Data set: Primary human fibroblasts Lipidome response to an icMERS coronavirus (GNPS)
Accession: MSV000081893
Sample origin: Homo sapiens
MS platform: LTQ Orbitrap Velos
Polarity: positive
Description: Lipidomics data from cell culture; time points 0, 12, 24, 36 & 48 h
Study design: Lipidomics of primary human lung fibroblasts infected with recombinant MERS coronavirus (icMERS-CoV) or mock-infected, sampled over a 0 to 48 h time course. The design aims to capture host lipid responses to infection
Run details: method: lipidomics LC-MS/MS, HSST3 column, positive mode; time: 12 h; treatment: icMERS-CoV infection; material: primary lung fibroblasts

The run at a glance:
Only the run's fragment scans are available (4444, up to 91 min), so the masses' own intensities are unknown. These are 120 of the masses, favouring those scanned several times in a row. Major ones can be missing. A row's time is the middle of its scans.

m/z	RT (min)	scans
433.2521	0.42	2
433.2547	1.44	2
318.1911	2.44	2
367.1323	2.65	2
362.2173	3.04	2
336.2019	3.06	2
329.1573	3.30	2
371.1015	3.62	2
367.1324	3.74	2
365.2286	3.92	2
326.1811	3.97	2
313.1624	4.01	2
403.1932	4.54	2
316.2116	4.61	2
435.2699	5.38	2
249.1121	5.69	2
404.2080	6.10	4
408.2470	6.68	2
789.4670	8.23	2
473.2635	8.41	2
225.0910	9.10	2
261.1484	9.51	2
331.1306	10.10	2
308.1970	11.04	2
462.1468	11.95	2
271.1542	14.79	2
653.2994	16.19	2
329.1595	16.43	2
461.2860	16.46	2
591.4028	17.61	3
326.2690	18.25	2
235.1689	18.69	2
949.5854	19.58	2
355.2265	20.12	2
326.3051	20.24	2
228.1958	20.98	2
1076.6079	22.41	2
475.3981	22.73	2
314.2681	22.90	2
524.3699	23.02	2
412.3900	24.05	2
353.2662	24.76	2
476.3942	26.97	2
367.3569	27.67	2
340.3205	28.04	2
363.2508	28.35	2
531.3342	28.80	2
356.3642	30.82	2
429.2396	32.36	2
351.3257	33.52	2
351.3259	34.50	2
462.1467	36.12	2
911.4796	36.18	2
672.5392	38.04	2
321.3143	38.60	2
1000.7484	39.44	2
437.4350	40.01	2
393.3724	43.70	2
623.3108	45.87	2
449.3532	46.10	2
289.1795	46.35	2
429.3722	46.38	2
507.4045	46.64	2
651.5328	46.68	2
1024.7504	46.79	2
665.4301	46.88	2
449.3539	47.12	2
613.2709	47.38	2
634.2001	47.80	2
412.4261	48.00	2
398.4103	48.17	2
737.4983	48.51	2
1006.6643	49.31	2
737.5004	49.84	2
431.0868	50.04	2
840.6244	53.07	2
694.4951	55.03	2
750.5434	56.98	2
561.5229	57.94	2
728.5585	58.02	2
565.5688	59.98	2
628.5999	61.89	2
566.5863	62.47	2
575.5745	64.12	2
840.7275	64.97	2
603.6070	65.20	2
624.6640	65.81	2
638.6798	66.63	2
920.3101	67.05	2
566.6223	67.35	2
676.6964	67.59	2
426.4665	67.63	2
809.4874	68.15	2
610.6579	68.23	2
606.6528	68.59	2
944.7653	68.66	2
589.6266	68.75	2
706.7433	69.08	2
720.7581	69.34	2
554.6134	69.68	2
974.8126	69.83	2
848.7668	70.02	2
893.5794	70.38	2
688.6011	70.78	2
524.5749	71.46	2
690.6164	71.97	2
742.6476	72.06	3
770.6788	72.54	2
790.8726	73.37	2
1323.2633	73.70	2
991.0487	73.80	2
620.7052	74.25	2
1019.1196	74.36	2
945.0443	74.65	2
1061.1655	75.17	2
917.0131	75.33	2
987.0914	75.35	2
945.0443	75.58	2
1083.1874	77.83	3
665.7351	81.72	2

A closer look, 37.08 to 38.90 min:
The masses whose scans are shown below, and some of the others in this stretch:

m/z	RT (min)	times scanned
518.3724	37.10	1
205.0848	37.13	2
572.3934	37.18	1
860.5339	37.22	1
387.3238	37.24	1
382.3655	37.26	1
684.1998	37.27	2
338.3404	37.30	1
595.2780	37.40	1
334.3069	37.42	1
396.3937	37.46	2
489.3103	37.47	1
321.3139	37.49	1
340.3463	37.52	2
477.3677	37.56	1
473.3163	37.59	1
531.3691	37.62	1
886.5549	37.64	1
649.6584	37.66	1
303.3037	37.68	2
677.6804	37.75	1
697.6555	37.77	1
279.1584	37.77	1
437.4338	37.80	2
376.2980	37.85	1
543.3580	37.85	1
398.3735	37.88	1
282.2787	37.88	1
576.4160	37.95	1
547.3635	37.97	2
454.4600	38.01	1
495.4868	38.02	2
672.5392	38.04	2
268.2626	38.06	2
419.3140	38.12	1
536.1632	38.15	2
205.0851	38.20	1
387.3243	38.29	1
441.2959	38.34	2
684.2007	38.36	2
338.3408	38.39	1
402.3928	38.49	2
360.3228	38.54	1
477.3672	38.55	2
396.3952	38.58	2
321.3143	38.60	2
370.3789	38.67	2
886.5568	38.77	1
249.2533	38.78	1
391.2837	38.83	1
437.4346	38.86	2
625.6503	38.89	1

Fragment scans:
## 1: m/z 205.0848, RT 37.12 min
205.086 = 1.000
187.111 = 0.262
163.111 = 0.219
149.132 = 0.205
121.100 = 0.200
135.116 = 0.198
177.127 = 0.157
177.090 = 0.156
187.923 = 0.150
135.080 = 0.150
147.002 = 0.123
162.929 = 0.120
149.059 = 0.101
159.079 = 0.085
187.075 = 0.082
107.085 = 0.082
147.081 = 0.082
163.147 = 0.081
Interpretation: Best ion formula, uncertain: C12H13O3+.

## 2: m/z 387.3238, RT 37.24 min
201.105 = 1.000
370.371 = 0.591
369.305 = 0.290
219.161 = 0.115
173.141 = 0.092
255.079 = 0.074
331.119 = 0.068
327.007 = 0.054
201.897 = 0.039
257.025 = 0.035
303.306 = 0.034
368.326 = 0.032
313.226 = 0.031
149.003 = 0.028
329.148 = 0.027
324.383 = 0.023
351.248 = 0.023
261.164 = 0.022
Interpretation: Best ion formula, uncertain: C24H44NaO2+. This ion alone may not settle the call. Some main peaks are unassigned, so the spectrum may be mixed.

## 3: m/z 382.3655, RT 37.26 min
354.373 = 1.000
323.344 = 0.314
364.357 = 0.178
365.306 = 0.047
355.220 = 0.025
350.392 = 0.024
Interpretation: Likely formula C24H47NO2 ([M+H]+, ion C24H48NO2+). A better scan would help confirm this.
Peak assignments: 354.373 C23H48NO+ (CO lost) | 364.357 C24H46NO+ (H2O lost)

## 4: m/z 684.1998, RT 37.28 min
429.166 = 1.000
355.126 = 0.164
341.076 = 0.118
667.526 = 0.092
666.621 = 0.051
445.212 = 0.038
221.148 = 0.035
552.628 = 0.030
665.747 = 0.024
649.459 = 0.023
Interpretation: Likely siloxane background ion. A better scan would help confirm this.

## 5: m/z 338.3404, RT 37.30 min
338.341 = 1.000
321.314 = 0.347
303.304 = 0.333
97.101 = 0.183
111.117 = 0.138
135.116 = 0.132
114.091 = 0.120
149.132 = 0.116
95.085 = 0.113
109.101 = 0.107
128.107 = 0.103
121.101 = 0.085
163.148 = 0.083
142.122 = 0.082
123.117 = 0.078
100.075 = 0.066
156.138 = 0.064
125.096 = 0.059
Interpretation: A weak lead: FA 22:1 amide, C22H43NO, [M+H]+.
Peak assignments: 95.085 C7H11+ | 97.101 C7H13+ | 100.075 C5H10NO+ | 109.101 C8H13+ | 111.117 C8H15+ | 114.091 C6H12NO+ | 121.101 C9H13+ | 123.117 C9H15+ | 125.096 C8H13O+ | 128.107 C7H14NO+ | 135.116 C10H15+ | 142.122 C8H16NO+ | 149.132 C11H17+ | 156.138 C9H18NO+ | 163.148 C12H19+ | 303.304 C22H39+ (H2O + NH3 lost) | 321.314 C22H41O+ (NH3 lost) | 338.341 C22H44NO+ precursor

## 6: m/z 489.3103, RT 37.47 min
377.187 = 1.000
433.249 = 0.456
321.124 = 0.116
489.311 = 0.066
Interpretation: Likely formula C29H45O4P ([M+H]+, ion C29H46O4P+).
Peak assignments: 321.124 C17H22O4P+ | 377.187 C21H30O4P+ | 433.249 C25H38O4P+ (C4H8 lost) | 489.311 C29H46O4P+ precursor
Possible structures for C29H45O4P [M+H]+ (probability): bis(2,4-ditert-butylphenyl) methyl phosphate, COP(=O)(Oc1ccc(C(C)(C)C)cc1C(C)(C)C)Oc1ccc(C(C)(C)C)cc1C(C)(C)C (24%) | none of these (76%)

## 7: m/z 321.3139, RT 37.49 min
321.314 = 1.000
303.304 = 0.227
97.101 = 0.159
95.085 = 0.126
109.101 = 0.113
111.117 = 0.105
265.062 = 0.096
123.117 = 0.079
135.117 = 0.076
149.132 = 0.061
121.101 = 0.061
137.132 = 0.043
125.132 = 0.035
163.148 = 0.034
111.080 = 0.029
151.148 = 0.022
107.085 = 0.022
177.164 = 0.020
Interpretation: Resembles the [M+H-H2O]+ spectrum of Lactobacillic acid (CCCCCCC1CC1CCCCCCCCCC(=O)O, m/z 279.2682); the precursor differs by +C3H6. Ion formula C22H41O+.
Peak assignments: 95.085 C7H11+ | 97.101 C7H13+ | 107.085 C8H11+ | 109.101 C8H13+ | 111.080 C7H11O+ | 111.117 C8H15+ | 121.101 C9H13+ | 123.117 C9H15+ | 125.132 C9H17+ | 135.117 C10H15+ | 137.132 C10H17+ | 149.132 C11H17+ | 151.148 C11H19+ | 163.148 C12H19+ | 177.164 C13H21+ | 303.304 C22H39+ (H2O lost) | 321.314 C22H41O+ precursor

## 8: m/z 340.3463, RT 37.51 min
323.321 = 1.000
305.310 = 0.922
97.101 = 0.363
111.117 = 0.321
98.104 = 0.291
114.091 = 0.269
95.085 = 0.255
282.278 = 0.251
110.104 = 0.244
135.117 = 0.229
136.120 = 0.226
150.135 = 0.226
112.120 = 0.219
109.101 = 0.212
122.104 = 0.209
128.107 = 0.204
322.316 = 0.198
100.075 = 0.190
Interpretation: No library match. No confident formula. Losses from the precursor: NH3 to 323.321, H2O + NH3 to 305.310. By mass alone: 135.117 C10H15+, 111.117 C8H15+, 109.101 C8H13+, 97.101 C7H13+, 95.085 C7H11+.

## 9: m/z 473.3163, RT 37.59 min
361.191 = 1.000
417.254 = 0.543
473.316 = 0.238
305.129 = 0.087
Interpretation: Likely formula C29H45O3P ([M+H]+, ion C29H46O3P+). Likely class: Benzene and substituted derivatives.
Peak assignments: 305.129 C17H22O3P+ | 361.191 C21H30O3P+ | 417.254 C25H38O3P+ (C4H8 lost) | 473.316 C29H46O3P+ precursor

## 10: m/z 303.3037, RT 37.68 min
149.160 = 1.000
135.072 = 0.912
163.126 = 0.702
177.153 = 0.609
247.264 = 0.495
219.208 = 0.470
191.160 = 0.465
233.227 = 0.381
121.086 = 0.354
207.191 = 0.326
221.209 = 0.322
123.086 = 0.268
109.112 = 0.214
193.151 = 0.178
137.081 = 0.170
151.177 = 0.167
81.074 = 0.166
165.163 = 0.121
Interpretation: The ion is C22H39+. A better scan would help confirm this. Some main peaks are unassigned, so the spectrum may be mixed.

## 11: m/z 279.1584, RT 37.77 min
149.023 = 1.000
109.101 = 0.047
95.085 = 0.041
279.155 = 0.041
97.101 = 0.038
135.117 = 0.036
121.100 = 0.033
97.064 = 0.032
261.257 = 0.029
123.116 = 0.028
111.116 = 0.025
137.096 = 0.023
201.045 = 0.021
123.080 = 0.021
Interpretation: Likely formula C16H22O4 ([M+H]+, ion C16H23O4+). Likely class: Benzene and substituted derivatives.
Peak assignments: 95.085 C7H11+ | 109.101 C8H13+ | 149.023 C8H5O3+

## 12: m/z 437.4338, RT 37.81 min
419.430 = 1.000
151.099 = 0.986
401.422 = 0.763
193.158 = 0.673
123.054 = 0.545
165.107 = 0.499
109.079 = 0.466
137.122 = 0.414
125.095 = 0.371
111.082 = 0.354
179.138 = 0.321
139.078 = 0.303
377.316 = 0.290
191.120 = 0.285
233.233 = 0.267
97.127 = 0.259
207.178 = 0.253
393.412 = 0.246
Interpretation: The ion is C29H57O2+. A better scan would help confirm this. Some main peaks are unassigned, so the spectrum may be mixed.

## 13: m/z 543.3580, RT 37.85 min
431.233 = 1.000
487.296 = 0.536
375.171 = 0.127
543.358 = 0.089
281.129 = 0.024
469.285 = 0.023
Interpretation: Likely formula C33H51O4P ([M+H]+, ion C33H52O4P+).
Peak assignments: 375.171 C21H28O4P+ | 431.233 C25H36O4P+ | 487.296 C29H44O4P+ (C4H8 lost) | 543.358 C33H52O4P+ precursor

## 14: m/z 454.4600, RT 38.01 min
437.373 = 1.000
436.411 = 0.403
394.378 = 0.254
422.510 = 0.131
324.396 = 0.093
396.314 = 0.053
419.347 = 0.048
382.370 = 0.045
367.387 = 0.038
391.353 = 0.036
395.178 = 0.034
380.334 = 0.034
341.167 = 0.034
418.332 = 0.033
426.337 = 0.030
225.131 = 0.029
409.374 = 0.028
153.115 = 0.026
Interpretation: Best ion formula, uncertain: C29H60NO2+. A better scan would help confirm this. Some main peaks are unassigned, so the spectrum may be mixed.

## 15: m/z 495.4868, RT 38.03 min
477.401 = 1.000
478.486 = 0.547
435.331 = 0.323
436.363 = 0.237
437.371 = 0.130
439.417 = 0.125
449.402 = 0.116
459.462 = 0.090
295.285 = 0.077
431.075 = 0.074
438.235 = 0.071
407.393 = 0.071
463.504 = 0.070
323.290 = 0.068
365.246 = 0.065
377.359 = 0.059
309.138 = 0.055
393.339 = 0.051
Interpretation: The ion is C31H63N2O2+. A better scan would help confirm this. Some main peaks are unassigned, so the spectrum may be mixed.

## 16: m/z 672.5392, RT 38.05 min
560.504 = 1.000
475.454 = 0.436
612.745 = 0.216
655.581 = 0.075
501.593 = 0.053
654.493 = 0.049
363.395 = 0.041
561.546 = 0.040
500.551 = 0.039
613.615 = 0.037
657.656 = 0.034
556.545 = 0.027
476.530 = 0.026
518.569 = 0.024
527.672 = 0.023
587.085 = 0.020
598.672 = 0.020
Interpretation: Likely inorganic or metal-containing ion. A better scan would help confirm this.

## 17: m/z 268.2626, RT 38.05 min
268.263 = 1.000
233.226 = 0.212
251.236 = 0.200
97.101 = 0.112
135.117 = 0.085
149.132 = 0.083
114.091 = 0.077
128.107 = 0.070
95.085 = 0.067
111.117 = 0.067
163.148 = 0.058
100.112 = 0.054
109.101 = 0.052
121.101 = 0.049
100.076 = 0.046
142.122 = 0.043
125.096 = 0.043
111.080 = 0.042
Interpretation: A weak lead: FA 17:1 amide, C17H33NO, [M+H]+.
Peak assignments: 95.085 C7H11+ | 97.101 C7H13+ | 100.076 C5H10NO+ | 100.112 C6H14N+ | 109.101 C8H13+ | 111.080 C7H11O+ | 111.117 C8H15+ | 114.091 C6H12NO+ | 121.101 C9H13+ | 125.096 C8H13O+ | 128.107 C7H14NO+ | 135.117 C10H15+ | 142.122 C8H16NO+ | 233.226 C17H29+ (H2O + NH3 lost) | 251.236 C17H31O+ (NH3 lost) | 268.263 C17H34NO+ precursor

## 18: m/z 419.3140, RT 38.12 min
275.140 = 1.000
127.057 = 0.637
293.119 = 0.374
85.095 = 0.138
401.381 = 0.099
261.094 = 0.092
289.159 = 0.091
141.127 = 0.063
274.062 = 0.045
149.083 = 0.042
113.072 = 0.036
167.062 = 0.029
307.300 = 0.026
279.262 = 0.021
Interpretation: The ion is C26H43O4+. A better scan would help confirm this. Some main peaks are unassigned, so the spectrum may be mixed.

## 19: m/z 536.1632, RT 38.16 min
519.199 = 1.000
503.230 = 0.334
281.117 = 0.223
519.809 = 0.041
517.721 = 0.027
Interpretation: Likely siloxane background ion. A better scan would help confirm this.

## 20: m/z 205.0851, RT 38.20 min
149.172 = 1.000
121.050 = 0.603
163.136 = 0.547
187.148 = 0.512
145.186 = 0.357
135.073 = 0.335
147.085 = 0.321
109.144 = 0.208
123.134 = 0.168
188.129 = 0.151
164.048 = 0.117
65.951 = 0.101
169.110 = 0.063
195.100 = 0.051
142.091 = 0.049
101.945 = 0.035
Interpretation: The ion is C12H13O3+. A better scan would help confirm this. Some main peaks are unassigned, so the spectrum may be mixed.

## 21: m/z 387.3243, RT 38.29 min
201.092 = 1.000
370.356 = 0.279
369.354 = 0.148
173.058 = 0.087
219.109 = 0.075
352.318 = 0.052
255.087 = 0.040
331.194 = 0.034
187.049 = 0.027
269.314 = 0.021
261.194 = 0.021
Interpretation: Best ion formula, uncertain: C24H44NaO2+. This ion alone may not settle the call.

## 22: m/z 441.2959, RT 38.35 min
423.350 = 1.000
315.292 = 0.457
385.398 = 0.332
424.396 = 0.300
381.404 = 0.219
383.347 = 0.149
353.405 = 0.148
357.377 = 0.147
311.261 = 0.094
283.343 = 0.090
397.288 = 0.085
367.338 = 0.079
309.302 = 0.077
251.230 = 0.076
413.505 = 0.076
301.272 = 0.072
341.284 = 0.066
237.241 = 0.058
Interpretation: Best ion formula, uncertain: C26H42NaO4+. A better scan would help confirm this.

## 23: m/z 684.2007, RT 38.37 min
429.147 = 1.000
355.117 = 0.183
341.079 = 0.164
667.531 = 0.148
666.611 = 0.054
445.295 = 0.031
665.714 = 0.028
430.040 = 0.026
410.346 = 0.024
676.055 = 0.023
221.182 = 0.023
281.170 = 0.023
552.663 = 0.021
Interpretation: Likely siloxane background ion. A better scan would help confirm this.

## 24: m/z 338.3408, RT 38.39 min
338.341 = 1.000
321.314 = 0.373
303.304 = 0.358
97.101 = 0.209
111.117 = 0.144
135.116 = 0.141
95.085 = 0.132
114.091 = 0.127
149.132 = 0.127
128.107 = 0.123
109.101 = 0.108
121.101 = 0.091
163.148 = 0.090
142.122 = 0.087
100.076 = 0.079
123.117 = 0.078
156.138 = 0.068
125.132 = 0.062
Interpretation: Likely formula C22H43NO ([M+H]+, ion C22H44NO+). Likely class: Fatty Acyls.
Peak assignments: 95.085 C7H11+ | 97.101 C7H13+ | 100.076 C5H10NO+ | 109.101 C8H13+ | 111.117 C8H15+ | 114.091 C6H12NO+ | 121.101 C9H13+ | 123.117 C9H15+ | 125.132 C9H17+ | 128.107 C7H14NO+ | 135.116 C10H15+ | 142.122 C8H16NO+ | 149.132 C11H17+ | 156.138 C9H18NO+ | 163.148 C12H19+ | 303.304 C22H39+ (H2O + NH3 lost) | 321.314 C22H41O+ (NH3 lost) | 338.341 C22H44NO+ precursor

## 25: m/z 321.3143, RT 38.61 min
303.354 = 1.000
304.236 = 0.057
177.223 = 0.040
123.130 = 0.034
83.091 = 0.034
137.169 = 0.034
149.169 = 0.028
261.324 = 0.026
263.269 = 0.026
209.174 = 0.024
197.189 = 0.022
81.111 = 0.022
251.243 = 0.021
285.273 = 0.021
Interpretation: The ion is C22H41O+. A better scan would help confirm this. Some main peaks are unassigned, so the spectrum may be mixed.

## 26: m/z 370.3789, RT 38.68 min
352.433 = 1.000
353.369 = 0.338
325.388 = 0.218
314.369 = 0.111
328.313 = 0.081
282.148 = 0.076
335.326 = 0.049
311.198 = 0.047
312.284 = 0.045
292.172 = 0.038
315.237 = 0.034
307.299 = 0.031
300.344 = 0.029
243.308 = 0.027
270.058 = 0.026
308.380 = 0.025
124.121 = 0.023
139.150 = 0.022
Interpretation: Best ion formula, uncertain: C22H48N3O+. A better scan would help confirm this. Some main peaks are unassigned, so the spectrum may be mixed.

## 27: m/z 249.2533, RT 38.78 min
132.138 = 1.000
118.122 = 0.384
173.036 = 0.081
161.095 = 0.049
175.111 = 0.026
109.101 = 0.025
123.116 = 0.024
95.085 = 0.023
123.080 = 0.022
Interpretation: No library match. No confident formula. By mass alone: 132.138 C7H18NO+, 118.122 C6H16NO+.

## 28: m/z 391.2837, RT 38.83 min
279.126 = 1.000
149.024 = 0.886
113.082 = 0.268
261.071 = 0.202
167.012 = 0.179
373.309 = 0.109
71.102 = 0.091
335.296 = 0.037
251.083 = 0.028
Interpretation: Likely formula C24H38O4 ([M+H]+, ion C24H39O4+).

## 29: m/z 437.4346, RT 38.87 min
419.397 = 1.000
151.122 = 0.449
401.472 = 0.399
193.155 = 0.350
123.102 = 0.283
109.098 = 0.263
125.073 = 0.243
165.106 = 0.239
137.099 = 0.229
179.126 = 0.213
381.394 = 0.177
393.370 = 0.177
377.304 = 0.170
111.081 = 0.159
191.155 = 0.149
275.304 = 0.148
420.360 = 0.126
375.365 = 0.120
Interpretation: The ion is C29H57O2+. A better scan would help confirm this. Some main peaks are unassigned, so the spectrum may be mixed.

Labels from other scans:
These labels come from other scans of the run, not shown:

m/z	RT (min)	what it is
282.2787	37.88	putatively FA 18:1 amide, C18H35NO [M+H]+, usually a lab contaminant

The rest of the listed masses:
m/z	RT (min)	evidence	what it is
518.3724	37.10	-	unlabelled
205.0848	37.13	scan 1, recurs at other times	tentatively C12H13O3+ (perhaps background, or a peak's tail)
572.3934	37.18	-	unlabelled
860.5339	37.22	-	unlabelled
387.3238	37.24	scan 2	tentatively C24H44NaO2+ (the spectrum may be mixed)
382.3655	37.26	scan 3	probably C24H47NO2 [M+H]+
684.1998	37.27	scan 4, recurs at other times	probably a siloxane background ion (perhaps background, or a peak's tail)
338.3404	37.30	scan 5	tentatively FA 22:1 amide, C22H43NO [M+H]+, usually a lab contaminant
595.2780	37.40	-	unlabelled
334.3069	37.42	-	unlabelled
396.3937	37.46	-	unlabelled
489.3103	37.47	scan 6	probably C29H45O4P [M+H]+
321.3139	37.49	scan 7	C22H41O+
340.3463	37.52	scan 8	unlabelled
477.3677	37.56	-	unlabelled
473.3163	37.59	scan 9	probably C29H45O3P [M+H]+
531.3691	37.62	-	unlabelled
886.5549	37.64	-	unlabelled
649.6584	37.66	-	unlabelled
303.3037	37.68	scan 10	probably C22H39+ (the spectrum may be mixed)
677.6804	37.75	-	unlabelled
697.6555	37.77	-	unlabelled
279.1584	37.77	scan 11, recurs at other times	probably C16H22O4 [M+H]+ (perhaps background, or a peak's tail)
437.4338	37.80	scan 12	probably C29H57O2+ (the spectrum may be mixed)
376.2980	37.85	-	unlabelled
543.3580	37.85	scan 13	probably C33H51O4P [M+H]+
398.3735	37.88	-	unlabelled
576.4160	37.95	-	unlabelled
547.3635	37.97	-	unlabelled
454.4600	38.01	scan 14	tentatively C29H60NO2+ (the spectrum may be mixed)
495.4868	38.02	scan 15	probably C31H63N2O2+ (the spectrum may be mixed)
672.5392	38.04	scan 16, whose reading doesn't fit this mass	unlabelled
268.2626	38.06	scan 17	tentatively FA 17:1 amide, C17H33NO [M+H]+, usually a lab contaminant
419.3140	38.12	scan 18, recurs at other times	probably C26H43O4+ (the spectrum may be mixed) (perhaps background, or a peak's tail)
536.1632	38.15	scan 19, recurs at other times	probably a siloxane background ion (perhaps background, or a peak's tail)
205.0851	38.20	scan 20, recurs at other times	probably C12H13O3+ (the spectrum may be mixed) (perhaps background, or a peak's tail)
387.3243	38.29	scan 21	tentatively C24H44NaO2+
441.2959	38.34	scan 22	tentatively C26H42NaO4+
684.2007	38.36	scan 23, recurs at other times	probably a siloxane background ion (perhaps background, or a peak's tail)
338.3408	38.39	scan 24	probably C22H43NO [M+H]+
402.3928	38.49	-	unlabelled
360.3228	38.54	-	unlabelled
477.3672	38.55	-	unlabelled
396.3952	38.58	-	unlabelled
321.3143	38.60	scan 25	probably C22H41O+ (the spectrum may be mixed)
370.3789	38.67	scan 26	tentatively C22H48N3O+ (the spectrum may be mixed)
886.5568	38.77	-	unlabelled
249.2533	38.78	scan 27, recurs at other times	unlabelled (perhaps background, or a peak's tail)
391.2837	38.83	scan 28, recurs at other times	probably C24H38O4 [M+H]+ (perhaps background, or a peak's tail)
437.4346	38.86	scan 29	probably C29H57O2+ (the spectrum may be mixed)
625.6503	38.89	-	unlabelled